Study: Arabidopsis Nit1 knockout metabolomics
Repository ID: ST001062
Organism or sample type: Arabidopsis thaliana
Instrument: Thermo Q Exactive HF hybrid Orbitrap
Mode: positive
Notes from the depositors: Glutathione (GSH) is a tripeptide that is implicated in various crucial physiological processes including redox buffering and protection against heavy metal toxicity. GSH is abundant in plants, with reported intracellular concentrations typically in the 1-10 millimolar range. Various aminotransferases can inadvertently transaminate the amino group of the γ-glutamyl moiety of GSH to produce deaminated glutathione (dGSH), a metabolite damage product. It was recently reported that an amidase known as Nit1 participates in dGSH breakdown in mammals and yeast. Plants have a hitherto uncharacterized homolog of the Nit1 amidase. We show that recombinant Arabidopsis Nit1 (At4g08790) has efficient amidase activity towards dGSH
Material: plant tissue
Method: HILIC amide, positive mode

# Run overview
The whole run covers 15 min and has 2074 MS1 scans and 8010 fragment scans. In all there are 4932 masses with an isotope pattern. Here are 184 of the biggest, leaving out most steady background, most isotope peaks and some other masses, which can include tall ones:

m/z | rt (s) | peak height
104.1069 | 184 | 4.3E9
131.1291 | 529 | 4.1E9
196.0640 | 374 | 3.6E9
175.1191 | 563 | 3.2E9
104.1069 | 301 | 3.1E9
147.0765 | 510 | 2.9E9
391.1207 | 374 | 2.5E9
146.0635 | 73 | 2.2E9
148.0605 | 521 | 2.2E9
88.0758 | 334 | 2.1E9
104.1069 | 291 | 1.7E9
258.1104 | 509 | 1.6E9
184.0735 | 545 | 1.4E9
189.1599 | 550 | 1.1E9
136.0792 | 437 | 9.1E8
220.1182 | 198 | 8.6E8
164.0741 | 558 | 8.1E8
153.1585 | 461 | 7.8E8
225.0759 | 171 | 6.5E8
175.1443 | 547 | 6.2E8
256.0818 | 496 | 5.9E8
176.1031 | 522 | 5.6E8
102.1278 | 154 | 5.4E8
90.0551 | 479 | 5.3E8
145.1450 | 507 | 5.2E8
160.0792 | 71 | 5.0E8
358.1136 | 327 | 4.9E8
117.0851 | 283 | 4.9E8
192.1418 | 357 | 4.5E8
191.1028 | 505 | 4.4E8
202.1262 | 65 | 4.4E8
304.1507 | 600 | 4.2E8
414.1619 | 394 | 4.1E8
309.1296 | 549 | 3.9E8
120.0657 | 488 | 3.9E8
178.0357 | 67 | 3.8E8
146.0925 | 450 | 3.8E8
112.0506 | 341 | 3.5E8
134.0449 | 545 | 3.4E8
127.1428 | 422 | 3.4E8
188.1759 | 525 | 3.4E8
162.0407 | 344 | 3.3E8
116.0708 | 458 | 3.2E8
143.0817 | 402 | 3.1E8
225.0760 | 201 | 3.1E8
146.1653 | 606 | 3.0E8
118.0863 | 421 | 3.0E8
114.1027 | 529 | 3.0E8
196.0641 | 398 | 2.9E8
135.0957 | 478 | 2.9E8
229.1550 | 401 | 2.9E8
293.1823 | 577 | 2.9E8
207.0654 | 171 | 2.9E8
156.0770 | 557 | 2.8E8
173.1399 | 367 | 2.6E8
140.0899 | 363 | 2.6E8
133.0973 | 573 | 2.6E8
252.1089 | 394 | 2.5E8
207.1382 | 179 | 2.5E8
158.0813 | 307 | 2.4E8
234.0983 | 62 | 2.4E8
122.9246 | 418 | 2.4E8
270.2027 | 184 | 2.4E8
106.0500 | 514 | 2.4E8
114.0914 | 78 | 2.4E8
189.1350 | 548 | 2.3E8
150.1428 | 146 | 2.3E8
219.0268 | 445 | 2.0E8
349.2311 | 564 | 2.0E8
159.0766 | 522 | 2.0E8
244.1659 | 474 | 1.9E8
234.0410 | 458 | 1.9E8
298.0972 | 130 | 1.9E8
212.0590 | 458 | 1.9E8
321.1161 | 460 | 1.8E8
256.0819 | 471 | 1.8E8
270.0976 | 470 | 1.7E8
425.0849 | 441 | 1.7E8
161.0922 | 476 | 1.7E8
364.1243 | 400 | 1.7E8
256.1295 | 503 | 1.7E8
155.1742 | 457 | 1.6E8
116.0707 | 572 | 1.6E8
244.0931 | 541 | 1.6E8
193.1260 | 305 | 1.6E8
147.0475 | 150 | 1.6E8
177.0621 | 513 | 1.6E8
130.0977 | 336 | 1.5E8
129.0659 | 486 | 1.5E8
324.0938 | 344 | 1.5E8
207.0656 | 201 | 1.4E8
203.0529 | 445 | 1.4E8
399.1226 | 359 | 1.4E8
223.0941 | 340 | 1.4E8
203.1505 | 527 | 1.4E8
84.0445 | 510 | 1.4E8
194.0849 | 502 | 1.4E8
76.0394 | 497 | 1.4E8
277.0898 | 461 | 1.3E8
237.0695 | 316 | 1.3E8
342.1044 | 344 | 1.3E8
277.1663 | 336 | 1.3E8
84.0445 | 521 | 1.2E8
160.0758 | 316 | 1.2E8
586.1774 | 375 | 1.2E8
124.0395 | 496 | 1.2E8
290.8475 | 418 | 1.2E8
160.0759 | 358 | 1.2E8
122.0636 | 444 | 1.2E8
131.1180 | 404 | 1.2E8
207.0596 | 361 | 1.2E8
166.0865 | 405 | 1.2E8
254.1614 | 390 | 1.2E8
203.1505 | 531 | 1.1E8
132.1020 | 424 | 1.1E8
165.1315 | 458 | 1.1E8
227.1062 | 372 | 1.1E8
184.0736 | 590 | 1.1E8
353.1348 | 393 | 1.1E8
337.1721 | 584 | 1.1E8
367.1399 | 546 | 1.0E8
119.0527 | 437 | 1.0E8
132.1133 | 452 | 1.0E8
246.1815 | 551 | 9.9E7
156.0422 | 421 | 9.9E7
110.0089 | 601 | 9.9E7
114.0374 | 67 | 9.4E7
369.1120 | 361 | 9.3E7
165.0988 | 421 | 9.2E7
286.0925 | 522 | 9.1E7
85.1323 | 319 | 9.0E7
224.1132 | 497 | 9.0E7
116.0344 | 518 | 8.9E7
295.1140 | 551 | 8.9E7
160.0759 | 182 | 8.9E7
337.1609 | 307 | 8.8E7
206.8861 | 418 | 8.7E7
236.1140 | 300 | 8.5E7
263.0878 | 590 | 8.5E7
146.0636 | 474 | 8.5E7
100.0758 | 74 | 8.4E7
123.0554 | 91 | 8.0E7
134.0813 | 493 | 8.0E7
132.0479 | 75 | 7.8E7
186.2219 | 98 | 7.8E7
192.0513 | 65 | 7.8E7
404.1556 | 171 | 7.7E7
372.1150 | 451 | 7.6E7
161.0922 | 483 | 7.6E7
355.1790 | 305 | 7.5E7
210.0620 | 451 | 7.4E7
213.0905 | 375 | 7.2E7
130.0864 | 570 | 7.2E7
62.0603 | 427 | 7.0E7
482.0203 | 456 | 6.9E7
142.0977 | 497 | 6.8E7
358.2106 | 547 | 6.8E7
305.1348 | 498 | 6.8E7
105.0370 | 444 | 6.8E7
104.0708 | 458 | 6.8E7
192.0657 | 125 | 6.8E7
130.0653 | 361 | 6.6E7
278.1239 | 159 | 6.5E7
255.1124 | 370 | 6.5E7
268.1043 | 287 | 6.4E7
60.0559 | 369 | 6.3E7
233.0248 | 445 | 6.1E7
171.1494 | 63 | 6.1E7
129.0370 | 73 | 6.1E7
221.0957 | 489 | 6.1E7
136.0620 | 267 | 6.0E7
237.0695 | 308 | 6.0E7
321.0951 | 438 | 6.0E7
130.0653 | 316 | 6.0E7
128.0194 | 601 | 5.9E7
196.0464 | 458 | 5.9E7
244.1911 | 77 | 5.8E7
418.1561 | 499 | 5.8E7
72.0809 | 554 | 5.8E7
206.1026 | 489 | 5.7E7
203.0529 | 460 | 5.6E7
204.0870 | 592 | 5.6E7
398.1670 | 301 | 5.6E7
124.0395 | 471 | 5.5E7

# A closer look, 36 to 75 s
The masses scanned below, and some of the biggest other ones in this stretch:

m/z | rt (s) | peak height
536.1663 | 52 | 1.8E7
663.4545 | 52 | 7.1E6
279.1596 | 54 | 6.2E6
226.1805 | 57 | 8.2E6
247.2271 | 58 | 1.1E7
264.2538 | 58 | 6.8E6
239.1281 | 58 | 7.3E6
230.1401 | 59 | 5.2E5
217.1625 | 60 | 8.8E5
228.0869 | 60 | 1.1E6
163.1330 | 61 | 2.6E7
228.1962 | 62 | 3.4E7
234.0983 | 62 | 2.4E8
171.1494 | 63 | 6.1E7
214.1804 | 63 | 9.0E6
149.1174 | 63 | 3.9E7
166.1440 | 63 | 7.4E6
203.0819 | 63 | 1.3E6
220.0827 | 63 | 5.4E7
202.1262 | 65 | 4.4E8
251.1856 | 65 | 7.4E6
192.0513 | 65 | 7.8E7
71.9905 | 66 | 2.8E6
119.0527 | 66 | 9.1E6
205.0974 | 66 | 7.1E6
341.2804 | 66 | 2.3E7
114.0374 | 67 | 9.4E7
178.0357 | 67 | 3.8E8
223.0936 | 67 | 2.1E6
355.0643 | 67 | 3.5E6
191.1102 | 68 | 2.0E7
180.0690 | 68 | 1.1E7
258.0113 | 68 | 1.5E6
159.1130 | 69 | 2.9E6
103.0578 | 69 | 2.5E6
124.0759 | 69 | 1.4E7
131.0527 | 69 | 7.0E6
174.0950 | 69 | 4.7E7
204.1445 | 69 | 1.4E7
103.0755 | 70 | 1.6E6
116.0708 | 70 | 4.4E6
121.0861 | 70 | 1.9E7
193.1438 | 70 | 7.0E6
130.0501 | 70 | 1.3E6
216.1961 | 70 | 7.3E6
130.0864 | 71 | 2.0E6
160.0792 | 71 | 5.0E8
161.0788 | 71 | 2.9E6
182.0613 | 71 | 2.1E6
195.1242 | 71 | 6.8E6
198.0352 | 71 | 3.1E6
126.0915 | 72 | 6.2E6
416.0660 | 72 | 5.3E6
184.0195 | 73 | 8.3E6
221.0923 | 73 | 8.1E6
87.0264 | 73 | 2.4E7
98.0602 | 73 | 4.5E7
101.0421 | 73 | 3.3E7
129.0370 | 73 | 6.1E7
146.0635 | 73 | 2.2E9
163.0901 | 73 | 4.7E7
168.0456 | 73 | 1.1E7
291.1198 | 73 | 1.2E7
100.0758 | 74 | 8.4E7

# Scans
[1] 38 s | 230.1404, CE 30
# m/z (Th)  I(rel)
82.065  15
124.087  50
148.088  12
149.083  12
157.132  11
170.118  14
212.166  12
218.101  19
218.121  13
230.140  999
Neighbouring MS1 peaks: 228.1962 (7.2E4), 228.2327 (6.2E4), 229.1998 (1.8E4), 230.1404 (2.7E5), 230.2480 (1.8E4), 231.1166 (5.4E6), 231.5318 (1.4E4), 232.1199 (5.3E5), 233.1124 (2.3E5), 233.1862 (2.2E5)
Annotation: Ion formula C12H16N5+; adduct and structure open. This scan alone may not settle the call.

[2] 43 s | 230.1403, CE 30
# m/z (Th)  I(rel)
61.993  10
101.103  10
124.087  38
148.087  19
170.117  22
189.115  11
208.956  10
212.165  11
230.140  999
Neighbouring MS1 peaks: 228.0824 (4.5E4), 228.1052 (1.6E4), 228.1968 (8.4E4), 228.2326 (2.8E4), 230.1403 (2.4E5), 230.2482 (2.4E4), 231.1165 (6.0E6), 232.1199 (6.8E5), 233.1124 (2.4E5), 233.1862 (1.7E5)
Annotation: Ion formula C12H16N5+; adduct and structure open. This scan alone may not settle the call.

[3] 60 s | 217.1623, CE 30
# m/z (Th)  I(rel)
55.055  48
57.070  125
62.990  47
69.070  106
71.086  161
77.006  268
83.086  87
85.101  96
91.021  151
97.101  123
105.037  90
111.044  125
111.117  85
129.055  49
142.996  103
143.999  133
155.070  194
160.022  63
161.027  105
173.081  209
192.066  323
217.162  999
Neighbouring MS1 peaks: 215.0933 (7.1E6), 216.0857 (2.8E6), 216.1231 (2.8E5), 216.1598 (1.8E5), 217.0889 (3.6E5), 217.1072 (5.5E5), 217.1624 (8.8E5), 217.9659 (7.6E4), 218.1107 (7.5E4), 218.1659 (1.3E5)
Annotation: Ion formula probably C12H25OS+. The call may need more than this one scan. The spectrum may be mixed.

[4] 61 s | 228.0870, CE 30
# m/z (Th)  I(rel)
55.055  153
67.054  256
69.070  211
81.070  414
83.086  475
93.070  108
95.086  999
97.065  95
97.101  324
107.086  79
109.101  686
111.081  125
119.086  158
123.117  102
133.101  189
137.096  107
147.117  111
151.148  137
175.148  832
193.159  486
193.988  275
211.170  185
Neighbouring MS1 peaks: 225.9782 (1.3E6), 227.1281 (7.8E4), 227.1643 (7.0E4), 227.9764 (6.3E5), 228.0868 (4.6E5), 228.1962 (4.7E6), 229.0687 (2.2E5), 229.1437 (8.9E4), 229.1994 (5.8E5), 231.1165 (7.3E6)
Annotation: Fragments with one fitting formula: 111.081 C7H11O+, 97.101 C7H13+, 97.065 C6H9O+, 95.086 C7H11+, 93.070 C7H9+, 83.086 C6H11+, 81.070 C6H9+, 69.070 C5H9+, 67.054 C5H7+, 55.055 C4H7+. The spectrum may be mixed.

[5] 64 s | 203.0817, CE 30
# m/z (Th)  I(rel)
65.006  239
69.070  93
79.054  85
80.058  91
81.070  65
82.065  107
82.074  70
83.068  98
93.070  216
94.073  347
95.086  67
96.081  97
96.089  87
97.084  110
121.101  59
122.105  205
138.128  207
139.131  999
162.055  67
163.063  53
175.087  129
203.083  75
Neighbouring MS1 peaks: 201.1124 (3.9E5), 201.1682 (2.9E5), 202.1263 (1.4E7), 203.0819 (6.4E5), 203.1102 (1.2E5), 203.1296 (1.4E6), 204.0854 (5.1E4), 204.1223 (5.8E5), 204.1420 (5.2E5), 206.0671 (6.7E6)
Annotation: Ion formula probably C11H11N2O2+. This scan alone may not settle the call. The spectrum may be mixed.

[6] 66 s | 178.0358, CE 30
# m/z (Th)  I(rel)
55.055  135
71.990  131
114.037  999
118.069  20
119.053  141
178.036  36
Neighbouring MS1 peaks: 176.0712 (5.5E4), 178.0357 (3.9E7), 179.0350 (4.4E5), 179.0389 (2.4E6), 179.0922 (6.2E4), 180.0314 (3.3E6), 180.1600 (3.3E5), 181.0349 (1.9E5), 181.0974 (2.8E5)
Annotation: Putatively sulforaphane (C6H11NOS2, [M+H]+): CS(=O)CCCCN=C=S No standard was run, so an isomer is possible. Belongs to Organosulfur compounds / Sulfoxides.
Peaks:
- 55.055: C4H7+
- 71.990: C2H2NS+
- 114.037: C5H8NS+ (piece *CCCCN=C=S)
- 118.069: C5H12NS+ (loss of COS)
- 119.053: C5H11OS+ (piece *CCCCS(C)=O)
- 178.036: precursor

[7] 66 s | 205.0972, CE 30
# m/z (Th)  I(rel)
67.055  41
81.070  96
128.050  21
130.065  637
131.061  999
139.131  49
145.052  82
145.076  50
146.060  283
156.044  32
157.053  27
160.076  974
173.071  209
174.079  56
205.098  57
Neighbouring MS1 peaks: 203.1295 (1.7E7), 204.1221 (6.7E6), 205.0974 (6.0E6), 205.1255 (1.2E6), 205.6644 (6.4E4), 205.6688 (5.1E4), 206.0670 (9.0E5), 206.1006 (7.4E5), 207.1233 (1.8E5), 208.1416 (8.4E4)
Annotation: [M+H]+ of C11H12N2O2; best candidate, uncertain: 2-(1-methoxyindol-3-yl)acetamide, COn1cc(CC(N)=O)c2ccccc21. Class: Indoles and derivatives.
Peaks:
- 67.055: C5H7+
- 81.070: C6H9+
- 130.065: C9H8N+ (loss of C2H5NO2)
- 131.061: C8H7N2+ (loss of C3H6O2)
- 145.076: C9H9N2+ (loss of C2H4O2)
- 146.060: C9H8NO+ (loss of C2H5NO)
- 160.076: C10H10NO+ (loss of CH3NO)
- 173.071: C10H9N2O+ (loss of CH4O)
- 205.098: precursor
Candidates for C11H12N2O2 [M+H]+, with the chance of each:
- 2-(1-methoxyindol-3-yl)acetamide, COn1cc(CC(N)=O)c2ccccc21 53%
- 2-(1H-indol-3-yl)-N-methoxyacetamide, CONC(=O)Cc1c[nH]c2ccccc12 12%
- something else 35%

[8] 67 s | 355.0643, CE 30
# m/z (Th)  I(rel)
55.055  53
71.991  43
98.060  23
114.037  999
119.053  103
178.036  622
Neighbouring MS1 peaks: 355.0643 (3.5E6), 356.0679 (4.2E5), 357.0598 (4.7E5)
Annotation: Appears at about the same time as scan 6, and the two masses fit one molecule, C6H11NOS2, as [M+H]+ there and [2M+H]+ here. From this scan alone: The ion at 178.036 would be the monomer if this is a proton-bound dimer. Fragments with one fitting formula: 55.055 C4H7+.

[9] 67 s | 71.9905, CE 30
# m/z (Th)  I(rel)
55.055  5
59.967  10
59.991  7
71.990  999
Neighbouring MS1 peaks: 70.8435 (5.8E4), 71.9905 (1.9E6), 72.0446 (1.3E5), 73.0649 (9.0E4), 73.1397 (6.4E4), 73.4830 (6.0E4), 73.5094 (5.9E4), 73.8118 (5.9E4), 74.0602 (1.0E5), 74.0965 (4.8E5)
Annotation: Elutes with scan 6, which has this ion among its fragments, so it may be a piece broken off in the ion source. Without that clue: Ion formula C2H2NS+; adduct and structure open. May be an in-source fragment.

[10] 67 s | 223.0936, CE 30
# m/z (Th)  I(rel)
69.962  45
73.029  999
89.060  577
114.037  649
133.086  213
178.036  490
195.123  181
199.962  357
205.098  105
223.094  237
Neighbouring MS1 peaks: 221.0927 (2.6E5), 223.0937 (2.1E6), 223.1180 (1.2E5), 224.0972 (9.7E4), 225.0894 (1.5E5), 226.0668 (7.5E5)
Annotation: Mass differences fit C2H7N to 178.036. Fragments with one fitting formula: 133.086 C6H13O3+, 89.060 C4H9O2+, 73.029 C3H5O2+. Often a marker: 133.086 (polyethylene glycol unit), 89.060 (polyethylene glycol unit); isomers are possible.

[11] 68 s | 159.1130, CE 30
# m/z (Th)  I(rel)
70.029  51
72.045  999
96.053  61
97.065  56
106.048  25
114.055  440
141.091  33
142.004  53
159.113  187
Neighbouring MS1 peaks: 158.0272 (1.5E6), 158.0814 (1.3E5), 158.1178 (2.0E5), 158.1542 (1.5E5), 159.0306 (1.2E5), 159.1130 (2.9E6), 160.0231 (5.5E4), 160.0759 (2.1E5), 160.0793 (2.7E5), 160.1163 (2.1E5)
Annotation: [M+H]+ of C7H14N2O2; best candidate, uncertain: N,N-dimethylmorpholine-4-carboxamide, CN(C)C(=O)N1CCOCC1. Class: Oxazinanes.
Peaks:
- 70.029: C3H4NO+ (loss of C4H11NO)
- 72.045: C3H6NO+ (loss of C4H9NO)
- 97.065: C6H9O+ (loss of CH6N2O)
- 114.055: C5H8NO2+ (loss of C2H7N)
- 159.113: precursor
Candidates for C7H14N2O2 [M+H]+, with the chance of each:
- N,N-dimethylmorpholine-4-carboxamide, CN(C)C(=O)N1CCOCC1 62%
- something else 38%

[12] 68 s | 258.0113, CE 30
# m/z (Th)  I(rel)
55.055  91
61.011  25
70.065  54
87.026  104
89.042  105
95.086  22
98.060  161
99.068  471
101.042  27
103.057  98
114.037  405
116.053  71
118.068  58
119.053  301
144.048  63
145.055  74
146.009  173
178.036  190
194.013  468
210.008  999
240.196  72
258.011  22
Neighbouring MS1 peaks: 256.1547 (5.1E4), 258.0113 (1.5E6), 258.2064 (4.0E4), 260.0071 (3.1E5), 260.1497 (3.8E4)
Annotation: Mass differences fit CH4S to 210.008. Fragments with one fitting formula: 55.055 C4H7+.

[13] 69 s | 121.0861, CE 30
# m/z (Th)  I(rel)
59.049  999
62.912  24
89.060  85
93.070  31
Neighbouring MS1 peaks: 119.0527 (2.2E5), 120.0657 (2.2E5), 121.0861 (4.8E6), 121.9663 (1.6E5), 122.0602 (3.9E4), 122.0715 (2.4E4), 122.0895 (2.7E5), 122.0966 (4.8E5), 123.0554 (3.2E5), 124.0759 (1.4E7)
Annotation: [M+H]+ of C5H12O3; a weak lead is 2-(2-Methoxyethoxy)ethanol, COCCOCCO or something close to it. Class: Organooxygen compounds.
Peaks:
- 59.049: C3H7O+ (loss of C2H6O2)
- 89.060: C4H9O2+ (loss of CH4O)
Candidates for C5H12O3 [M+H]+, with the chance of each:
- 2-(2-Methoxyethoxy)ethanol, COCCOCCO 47%
- something else 53%

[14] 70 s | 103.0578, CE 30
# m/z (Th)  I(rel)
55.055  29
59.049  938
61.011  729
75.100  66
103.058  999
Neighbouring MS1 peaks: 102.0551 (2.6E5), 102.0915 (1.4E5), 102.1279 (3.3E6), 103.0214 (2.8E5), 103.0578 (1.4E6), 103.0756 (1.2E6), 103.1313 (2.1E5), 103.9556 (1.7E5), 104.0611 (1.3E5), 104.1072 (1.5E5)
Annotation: Ion formula C5H11S+; adduct and structure open. The spectrum may be mixed.

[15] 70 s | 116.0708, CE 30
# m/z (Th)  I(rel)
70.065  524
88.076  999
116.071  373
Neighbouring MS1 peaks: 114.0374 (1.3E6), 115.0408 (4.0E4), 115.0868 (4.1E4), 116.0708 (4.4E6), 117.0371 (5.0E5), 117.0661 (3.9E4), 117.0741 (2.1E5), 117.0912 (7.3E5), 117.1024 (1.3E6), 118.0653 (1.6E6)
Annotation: C5H10NO2+; most likely C5H9NO2 as [M+H]+. No structure assigned.
Peaks:
- 70.065: C4H8N+ (loss of CH2O2)
- 88.076: C4H10NO+ (loss of CO)
- 116.071: precursor
Candidates for C5H9NO2 [M+H]+, with the chance of each:
- N-Formylmorpholine, O=CN1CCOCC1 14%
- (2-ethylaziridin-1-yl) formate, CCC1CN1OC=O 4%
- something else 82%

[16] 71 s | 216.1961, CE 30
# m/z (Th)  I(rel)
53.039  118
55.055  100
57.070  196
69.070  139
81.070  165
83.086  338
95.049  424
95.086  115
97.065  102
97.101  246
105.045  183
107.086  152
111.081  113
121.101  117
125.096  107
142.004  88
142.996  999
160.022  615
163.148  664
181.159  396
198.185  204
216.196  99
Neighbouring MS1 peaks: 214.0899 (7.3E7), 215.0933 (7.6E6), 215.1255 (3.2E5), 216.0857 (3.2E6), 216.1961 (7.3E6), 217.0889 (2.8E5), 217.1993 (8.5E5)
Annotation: Ion formula probably C12H26NO2+.
Peaks:
- 53.039: C4H5+
- 55.055: C4H7+
- 57.070: C4H9+
- 69.070: C5H9+
- 81.070: C6H9+
- 83.086: C6H11+
- 95.049: C6H7O+
- 95.086: C7H11+
- 97.065: C6H9O+
- 97.101: C7H13+
- 107.086: C8H11+
- 111.081: C7H11O+
- 121.101: C9H13+
- 163.148: C12H19+ (loss of 2 H2O + NH3)
- 181.159: C12H21O+ (loss of H2O + NH3)
- 198.185: C12H24NO+ (loss of H2O)
- 216.196: precursor

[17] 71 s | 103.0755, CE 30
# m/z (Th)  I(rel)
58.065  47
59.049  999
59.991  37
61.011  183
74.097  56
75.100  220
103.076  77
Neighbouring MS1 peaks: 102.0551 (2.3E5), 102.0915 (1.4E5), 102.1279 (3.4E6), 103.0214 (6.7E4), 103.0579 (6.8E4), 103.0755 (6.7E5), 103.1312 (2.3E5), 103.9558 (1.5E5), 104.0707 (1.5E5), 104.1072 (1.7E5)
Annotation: Ion formula C5H11O2+; adduct and structure open. This scan alone may not settle the call.
Peaks:
- 59.049: C3H7O+ (loss of C2H4O)
- 103.076: precursor
Candidates for C5H10O2 [M+H]+, with the chance of each:
- 2,4-Dimethyl-1,3-dioxolane, CC1COC(C)O1 8%
- Pivalic acid, CC(C)(C)C(=O)O 3%
- 1,4-dioxepane, C1COCCOC1 3%
- something else 86%

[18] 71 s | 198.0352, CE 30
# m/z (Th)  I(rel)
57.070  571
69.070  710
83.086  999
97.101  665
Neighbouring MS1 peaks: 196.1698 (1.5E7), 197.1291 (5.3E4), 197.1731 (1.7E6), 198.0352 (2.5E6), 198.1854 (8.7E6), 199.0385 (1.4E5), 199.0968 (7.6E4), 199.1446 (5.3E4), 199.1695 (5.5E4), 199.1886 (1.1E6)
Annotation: [M+K]+ of C7H13NOS; best candidate, uncertain: 6-methylsulfinylhexanenitrile, C[S+]([O-])CCCCCC#N. This ion alone may not settle the call. The spectrum may be mixed.
Peaks:
- 57.070: C4H9+
- 69.070: C5H9+
- 83.086: C6H11+
- 97.101: C7H13+

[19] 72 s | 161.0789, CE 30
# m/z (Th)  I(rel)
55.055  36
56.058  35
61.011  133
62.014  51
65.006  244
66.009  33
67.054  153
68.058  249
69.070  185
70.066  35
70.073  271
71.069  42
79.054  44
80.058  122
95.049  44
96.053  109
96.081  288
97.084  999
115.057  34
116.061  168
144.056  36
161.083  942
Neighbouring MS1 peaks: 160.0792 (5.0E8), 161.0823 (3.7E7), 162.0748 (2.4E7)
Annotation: Fragments with one fitting formula: 96.081 C6H10N+. The spectrum may be mixed.

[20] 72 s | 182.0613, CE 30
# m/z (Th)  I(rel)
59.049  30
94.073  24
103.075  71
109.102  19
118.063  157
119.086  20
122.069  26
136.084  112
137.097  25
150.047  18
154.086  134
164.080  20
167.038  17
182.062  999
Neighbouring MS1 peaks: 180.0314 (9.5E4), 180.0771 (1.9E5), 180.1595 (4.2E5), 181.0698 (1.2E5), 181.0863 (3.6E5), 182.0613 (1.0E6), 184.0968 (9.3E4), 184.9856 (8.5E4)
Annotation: Elutes with scan 18, and together they fit one molecule, C7H13NOS, as [M+K]+ there and [M+Na]+ here. [M+Na]+ of C7H13NOS; best candidate, uncertain: 6-methylsulfinylhexanenitrile, C[S+]([O-])CCCCCC#N.

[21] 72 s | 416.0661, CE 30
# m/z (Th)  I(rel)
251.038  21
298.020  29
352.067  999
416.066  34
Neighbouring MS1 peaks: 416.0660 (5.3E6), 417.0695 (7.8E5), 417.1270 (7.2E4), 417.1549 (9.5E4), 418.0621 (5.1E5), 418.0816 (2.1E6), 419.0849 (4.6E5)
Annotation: C17H22NO5S3+; most likely C17H21NO5S3 as [M+H]+. No structure assigned. Class: Benzene and substituted derivatives.
Peaks:
- 352.067: C16H18NO4S2+ (loss of CH4OS)
- 416.066: precursor

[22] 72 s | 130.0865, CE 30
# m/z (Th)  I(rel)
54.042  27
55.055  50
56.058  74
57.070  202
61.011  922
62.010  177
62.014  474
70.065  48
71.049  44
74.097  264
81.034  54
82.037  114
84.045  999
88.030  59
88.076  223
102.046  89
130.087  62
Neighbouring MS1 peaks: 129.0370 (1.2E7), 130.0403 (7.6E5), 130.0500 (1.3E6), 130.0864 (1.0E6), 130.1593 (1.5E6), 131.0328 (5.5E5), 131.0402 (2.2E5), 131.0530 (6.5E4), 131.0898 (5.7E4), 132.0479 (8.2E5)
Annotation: C6H12NO2+; most likely C6H11NO2 as [M+H]+. No structure assigned. The spectrum may be mixed.
Peaks:
- 55.055: C4H7+ (loss of C2H5NO2)
- 57.070: C4H9+ (loss of C2H3NO2)
- 70.065: C4H8N+ (loss of C2H4O2)
- 71.049: C4H7O+ (loss of C2H5NO)
- 74.097: C4H12N+ (loss of C2O2)
- 81.034: C5H5O+
- 84.045: C4H6NO+ (loss of C2H6O)
- 88.076: C4H10NO+ (loss of C2H2O)
- 130.087: precursor

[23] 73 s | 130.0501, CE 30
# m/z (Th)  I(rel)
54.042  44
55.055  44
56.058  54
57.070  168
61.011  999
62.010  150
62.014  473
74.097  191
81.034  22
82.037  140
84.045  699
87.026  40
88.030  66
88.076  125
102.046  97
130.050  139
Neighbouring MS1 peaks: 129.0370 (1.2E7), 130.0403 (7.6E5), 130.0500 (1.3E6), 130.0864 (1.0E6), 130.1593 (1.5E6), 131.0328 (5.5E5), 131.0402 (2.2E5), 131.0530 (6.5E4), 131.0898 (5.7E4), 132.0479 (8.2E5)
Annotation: C5H8NO3+; most likely C5H7NO3 as [M+H]+. No structure assigned. The spectrum may be mixed.

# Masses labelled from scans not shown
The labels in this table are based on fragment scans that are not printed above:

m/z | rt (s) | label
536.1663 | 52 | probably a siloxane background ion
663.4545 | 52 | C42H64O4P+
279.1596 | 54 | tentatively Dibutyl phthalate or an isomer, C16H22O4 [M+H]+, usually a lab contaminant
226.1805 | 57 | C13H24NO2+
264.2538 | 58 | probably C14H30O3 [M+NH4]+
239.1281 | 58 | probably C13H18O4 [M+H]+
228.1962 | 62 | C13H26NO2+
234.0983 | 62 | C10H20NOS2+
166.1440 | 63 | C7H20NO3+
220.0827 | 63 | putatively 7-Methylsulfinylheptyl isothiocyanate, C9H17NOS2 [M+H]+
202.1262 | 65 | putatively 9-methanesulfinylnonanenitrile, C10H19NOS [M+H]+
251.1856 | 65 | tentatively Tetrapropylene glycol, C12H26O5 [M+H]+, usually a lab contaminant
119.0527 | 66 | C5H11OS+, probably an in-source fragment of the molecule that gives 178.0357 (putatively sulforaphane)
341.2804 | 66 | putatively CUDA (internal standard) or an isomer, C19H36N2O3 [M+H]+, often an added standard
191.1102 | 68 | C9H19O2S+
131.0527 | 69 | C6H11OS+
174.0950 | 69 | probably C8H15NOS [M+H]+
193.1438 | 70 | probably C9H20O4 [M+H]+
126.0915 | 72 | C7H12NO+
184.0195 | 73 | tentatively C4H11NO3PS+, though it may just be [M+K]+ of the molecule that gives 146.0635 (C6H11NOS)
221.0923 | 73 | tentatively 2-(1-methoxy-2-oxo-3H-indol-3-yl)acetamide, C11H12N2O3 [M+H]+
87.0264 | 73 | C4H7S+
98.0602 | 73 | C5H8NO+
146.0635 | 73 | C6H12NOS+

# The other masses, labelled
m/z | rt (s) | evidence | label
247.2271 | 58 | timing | probably [M+H]+ of the molecule that gives 264.2538 (C14H30O3)
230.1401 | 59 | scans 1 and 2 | probably C12H16N5+
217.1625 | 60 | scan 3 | tentatively C12H25OS+ (the spectrum may be mixed)
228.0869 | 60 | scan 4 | unknown
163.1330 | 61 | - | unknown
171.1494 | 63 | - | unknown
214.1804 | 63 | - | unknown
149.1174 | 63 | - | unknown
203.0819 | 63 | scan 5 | tentatively C11H11N2O2+ (the spectrum may be mixed)
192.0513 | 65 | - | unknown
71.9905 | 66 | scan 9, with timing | C2H2NS+, probably an in-source fragment of the molecule that gives 178.0357 (putatively sulforaphane)
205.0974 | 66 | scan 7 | tentatively 2-(1-methoxyindol-3-yl)acetamide, C11H12N2O2 [M+H]+
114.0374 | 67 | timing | probably an in-source fragment of the molecule that gives 178.0357 (putatively sulforaphane)
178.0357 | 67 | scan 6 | putatively sulforaphane, C6H11NOS2 [M+H]+
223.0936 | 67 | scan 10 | unknown
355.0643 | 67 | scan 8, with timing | probably [2M+H]+ of the molecule that gives 178.0357 (putatively sulforaphane)
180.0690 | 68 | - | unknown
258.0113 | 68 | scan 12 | unknown
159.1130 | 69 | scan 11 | tentatively N,N-dimethylmorpholine-4-carboxamide, C7H14N2O2 [M+H]+
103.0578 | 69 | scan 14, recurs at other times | probably C5H11S+ (the spectrum may be mixed) (perhaps background, or a peak's tail)
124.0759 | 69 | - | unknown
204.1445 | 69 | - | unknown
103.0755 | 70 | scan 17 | probably C5H11O2+
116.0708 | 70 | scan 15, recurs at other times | probably C5H9NO2 [M+H]+ (perhaps background, or a peak's tail)
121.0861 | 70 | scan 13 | tentatively 2-(2-Methoxyethoxy)ethanol or an isomer, C5H12O3 [M+H]+, usually a lab contaminant
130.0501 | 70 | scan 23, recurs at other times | probably C5H7NO3 [M+H]+ (the spectrum may be mixed) (perhaps background, or a peak's tail)
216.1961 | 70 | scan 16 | tentatively C12H26NO2+
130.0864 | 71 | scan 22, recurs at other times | probably C6H11NO2 [M+H]+ (the spectrum may be mixed) (perhaps background, or a peak's tail)
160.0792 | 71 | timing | probably [M+H]+ of the molecule that gives 198.0352 (tentatively 6-methylsulfinylhexanenitrile)
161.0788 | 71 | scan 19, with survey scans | probably an isotope peak of 160.0792
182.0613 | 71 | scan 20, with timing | probably [M+Na]+ of the molecule that gives 198.0352 (tentatively 6-methylsulfinylhexanenitrile)
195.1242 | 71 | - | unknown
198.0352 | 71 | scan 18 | tentatively 6-methylsulfinylhexanenitrile, C7H13NOS [M+K]+ (the spectrum may be mixed)
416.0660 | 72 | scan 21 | probably C17H21NO5S3 [M+H]+
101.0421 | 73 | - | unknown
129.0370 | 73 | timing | probably [M+H-NH3]+ of the molecule that gives 146.0635 (C6H11NOS)
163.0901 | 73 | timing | probably [M+NH4]+ of the molecule that gives 146.0635 (C6H11NOS)
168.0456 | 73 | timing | probably [M+Na]+ of the molecule that gives 146.0635 (C6H11NOS)
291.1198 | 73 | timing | probably [2M+H]+ of the molecule that gives 146.0635 (C6H11NOS)
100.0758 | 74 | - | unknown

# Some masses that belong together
- At 58 s, 2 masses probably come from one molecule, C14H30O3: 264.2538 [M+NH4]+ and 247.2271 [M+H]+.
- At 67 s, 5 masses probably come from one molecule, putatively sulforaphane (C6H11NOS2): 178.0357 [M+H]+, 355.0643 [2M+H]+, 71.9905 fragment, 114.0374 fragment and 119.0527 fragment.
- At 71 s, 3 masses probably come from one molecule, tentatively 6-methylsulfinylhexanenitrile (C7H13NOS): 198.0352 [M+K]+, 160.0792 [M+H]+ and 182.0613 [M+Na]+.
- At 73 s, 5 masses probably come from one molecule, C6H11NOS: 146.0635 [M+H]+, 168.0456 [M+Na]+, 163.0901 [M+NH4]+, 291.1198 [2M+H]+ and 129.0370 [M+H-NH3]+.